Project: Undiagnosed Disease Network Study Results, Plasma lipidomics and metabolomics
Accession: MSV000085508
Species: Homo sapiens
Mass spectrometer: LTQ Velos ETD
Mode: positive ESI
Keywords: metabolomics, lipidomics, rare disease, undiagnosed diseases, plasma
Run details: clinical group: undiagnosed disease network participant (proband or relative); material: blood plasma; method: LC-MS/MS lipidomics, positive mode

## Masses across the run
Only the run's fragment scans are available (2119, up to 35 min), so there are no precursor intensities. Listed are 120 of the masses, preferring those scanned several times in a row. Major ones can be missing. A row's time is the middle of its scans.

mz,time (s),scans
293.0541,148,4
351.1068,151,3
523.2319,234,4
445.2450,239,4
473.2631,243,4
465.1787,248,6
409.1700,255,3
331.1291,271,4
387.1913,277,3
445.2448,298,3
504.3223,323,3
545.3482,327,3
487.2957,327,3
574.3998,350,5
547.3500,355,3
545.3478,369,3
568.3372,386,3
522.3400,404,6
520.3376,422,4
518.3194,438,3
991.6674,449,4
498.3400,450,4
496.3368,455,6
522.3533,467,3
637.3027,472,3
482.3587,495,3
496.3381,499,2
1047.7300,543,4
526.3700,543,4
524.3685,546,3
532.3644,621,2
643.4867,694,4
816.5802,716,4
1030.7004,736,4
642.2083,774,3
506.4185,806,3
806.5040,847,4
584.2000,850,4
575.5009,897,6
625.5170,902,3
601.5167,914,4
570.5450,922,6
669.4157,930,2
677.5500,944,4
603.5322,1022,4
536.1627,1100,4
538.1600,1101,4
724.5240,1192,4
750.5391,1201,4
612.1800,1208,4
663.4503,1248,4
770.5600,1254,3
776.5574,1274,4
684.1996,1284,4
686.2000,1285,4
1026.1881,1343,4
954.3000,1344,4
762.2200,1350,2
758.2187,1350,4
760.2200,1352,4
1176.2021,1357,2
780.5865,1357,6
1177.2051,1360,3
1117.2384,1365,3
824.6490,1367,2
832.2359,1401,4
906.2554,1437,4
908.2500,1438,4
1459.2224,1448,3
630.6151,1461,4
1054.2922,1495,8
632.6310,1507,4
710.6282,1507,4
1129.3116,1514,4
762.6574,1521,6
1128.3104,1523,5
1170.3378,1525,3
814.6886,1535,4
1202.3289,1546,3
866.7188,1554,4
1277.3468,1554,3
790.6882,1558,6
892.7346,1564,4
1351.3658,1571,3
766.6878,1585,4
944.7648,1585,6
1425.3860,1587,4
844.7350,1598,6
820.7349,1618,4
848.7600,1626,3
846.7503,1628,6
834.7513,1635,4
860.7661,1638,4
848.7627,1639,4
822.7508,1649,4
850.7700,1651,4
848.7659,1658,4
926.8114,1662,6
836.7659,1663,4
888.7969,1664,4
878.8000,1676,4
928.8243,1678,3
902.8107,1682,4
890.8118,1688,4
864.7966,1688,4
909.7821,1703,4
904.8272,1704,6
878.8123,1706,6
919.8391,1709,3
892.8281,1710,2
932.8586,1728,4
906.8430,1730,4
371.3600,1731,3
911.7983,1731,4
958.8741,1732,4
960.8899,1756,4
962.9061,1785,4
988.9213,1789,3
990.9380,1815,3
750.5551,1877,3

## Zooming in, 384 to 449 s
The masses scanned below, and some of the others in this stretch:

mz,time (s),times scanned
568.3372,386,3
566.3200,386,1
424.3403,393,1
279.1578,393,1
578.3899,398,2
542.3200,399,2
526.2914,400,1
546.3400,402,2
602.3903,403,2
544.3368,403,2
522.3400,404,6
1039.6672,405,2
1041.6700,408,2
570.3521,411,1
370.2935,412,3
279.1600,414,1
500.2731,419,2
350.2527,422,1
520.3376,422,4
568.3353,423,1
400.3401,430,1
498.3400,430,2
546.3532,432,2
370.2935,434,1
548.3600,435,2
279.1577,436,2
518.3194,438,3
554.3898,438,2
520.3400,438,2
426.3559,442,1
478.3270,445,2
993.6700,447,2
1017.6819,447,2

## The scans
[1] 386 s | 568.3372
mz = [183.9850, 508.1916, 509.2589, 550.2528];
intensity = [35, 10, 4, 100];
Composition C30H51NO7P+; not identified further. This scan alone may not settle the call. Some main peaks are unassigned, so the spectrum may be mixed.

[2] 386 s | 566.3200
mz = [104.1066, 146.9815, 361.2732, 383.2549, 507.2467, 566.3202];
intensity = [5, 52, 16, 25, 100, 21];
Likely the lipid LPC 20:4 (C28H50NO7P, [M+Na]+).
Assigned peaks: m/z 566.3202 C28H50NNaO7P+ (precursor); m/z 507.2467 C25H41NaO7P+ (C3H9N lost); m/z 361.2732 C23H37O3+; m/z 146.9815 C2H5NaO4P+; m/z 104.1066 C5H14NO+

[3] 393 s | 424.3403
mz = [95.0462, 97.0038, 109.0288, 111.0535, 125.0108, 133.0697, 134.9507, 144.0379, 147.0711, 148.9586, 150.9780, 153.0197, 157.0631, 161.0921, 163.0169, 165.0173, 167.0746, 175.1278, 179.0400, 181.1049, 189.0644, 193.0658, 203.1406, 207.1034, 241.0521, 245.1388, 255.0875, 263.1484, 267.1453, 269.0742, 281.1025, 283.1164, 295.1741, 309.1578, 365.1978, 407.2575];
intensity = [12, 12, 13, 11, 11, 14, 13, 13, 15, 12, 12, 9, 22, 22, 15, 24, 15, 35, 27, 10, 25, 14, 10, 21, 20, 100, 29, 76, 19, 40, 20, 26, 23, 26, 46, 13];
Tentative composition C25H46NO4+.

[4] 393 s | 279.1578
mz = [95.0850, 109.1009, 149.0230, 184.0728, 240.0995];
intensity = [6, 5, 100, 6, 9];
[M+H]+ of C16H22O4; a weak lead is Dibutyl phthalate, CCCCOC(=O)c1ccccc1C(=O)OCCCC or something close to it. Likely class: Benzene and substituted derivatives.
Assigned peaks: m/z 149.0230 C8H5O3+; m/z 109.1009 C8H13+; m/z 95.0850 C7H11+

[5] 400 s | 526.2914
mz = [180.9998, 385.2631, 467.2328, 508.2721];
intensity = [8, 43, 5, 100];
Tentative composition C27H45NO7P+. This scan alone may not settle the call.

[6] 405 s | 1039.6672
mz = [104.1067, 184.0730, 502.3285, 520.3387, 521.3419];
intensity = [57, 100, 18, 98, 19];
Tentative composition C52H101N2O14P2+.
Assigned peaks: m/z 184.0730 C5H15NO4P+; m/z 104.1067 C5H14NO+

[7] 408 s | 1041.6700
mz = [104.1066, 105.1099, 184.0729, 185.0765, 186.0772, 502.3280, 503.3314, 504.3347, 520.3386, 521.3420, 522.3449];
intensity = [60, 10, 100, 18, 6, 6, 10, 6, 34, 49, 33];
Tentative composition C52H101N2O14P2+. The selected precursor is its M+2 isotope peak.

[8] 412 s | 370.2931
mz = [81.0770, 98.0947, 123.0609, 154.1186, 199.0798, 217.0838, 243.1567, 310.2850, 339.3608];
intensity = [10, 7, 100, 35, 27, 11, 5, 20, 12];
Tentative composition C21H40NO4+. Some main peaks are unassigned, so the spectrum may be mixed.

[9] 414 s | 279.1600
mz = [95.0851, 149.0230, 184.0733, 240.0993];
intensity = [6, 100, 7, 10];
Small ions: 95.0851 C7H11+. Candidate ion formulas, none certain: C13H27O4S+ 0.23.

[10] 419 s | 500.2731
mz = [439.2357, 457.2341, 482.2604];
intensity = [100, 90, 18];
Composition C23H44NNaO7P+; not identified further. This scan alone may not settle the call.

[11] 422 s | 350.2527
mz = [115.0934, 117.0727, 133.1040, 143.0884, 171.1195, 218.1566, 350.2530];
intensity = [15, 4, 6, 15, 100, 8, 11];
Candidate ion formulas, none certain: C18H40NOS2+ 0.18.

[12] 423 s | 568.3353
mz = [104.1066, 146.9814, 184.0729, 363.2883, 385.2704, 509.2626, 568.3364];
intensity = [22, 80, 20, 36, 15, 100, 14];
C28H52NNaO7P+; most likely C28H52NO7P as [M+Na]+. No structure assigned. Likely class: Glycerophospholipids.
Assigned peaks: m/z 568.3364 C28H52NNaO7P+ (precursor); m/z 509.2626 C25H43NaO7P+ (C3H9N lost); m/z 363.2883 C23H39O3+; m/z 146.9814 C2H5NaO4P+; m/z 104.1066 C5H14NO+

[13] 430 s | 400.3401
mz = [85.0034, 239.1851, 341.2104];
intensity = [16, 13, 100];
Tentative composition C23H46NO4+. Some main peaks are unassigned, so the spectrum may be mixed.

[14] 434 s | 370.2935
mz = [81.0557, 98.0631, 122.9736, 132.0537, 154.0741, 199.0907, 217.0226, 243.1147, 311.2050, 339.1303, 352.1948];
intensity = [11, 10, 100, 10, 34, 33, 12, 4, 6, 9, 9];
Tentative composition C21H40NO4+. This scan alone may not settle the call. Some main peaks are unassigned, so the spectrum may be mixed.

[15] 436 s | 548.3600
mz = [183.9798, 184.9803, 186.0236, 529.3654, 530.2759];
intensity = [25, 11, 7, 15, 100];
Tentative composition C28H53NO7P+. The selected precursor is its M+2 isotope peak.

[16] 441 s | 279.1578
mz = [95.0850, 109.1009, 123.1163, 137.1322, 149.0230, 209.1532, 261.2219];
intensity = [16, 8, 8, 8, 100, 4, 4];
C16H23O4+; most likely C16H22O4 as [M+H]+. No structure assigned. Likely class: Benzene and substituted derivatives.
Assigned peaks: m/z 209.1532 C13H21O2+ (C3H2O2 lost); m/z 149.0230 C8H5O3+; m/z 137.1322 C10H17+; m/z 123.1163 C9H15+; m/z 109.1009 C8H13+; m/z 95.0850 C7H11+

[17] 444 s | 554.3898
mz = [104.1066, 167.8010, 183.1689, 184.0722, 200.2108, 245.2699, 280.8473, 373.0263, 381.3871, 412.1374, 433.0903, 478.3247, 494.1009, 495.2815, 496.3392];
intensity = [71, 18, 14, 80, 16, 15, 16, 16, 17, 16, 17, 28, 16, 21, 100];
Tentative composition C26H57N3O7P+. This scan alone may not settle the call.
Assigned peaks: m/z 496.3392 C24H51NO7P+ (C2H6N2 lost); m/z 200.2108 C11H26N3+; m/z 184.0722 C5H15NO4P+; m/z 104.1066 C5H14NO+

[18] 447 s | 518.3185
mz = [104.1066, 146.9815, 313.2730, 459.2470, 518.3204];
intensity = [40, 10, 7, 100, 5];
Likely the lipid LPC 16:0 (C24H50NO7P, [M+Na]+).
Assigned peaks: m/z 518.3204 C24H50NNaO7P+ (precursor); m/z 459.2470 C21H41NaO7P+ (C3H9N lost); m/z 313.2730 C19H37O3+; m/z 146.9815 C2H5NaO4P+; m/z 104.1066 C5H14NO+

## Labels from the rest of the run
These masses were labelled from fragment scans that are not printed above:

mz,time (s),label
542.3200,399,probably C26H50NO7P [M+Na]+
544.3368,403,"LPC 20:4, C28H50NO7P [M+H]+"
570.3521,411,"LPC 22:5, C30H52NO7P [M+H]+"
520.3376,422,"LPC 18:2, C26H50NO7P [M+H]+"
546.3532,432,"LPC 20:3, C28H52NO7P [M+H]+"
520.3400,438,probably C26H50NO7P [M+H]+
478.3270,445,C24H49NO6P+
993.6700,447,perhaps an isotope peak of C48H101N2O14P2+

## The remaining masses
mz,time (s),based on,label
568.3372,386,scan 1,probably C30H51NO7P+ (the spectrum may be mixed)
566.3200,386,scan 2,"likely LPC 20:4, C28H50NO7P [M+Na]+"
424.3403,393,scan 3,tentatively C25H46NO4+
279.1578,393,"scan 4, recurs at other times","tentatively Dibutyl phthalate or an isomer, C16H22O4 [M+H]+, usually a lab contaminant (perhaps background, or a peak's tail)"
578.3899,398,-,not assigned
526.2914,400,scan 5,tentatively C27H45NO7P+
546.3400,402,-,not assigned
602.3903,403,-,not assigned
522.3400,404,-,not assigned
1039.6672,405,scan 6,tentatively C52H101N2O14P2+
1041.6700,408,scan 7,perhaps an isotope peak of C52H101N2O14P2+
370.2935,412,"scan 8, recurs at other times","tentatively C21H40NO4+ (the spectrum may be mixed) (perhaps background, or a peak's tail)"
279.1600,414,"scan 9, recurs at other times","not assigned (perhaps background, or a peak's tail)"
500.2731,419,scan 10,probably C23H44NNaO7P+
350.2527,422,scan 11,not assigned
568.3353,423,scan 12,probably C28H52NO7P [M+Na]+
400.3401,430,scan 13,tentatively C23H46NO4+ (the spectrum may be mixed)
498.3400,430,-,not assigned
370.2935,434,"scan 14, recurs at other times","tentatively C21H40NO4+ (the spectrum may be mixed) (perhaps background, or a peak's tail)"
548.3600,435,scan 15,perhaps an isotope peak of C28H53NO7P+
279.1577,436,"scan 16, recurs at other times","probably C16H22O4 [M+H]+ (perhaps background, or a peak's tail)"
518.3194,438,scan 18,"likely LPC 16:0, C24H50NO7P [M+Na]+"
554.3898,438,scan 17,tentatively C26H57N3O7P+
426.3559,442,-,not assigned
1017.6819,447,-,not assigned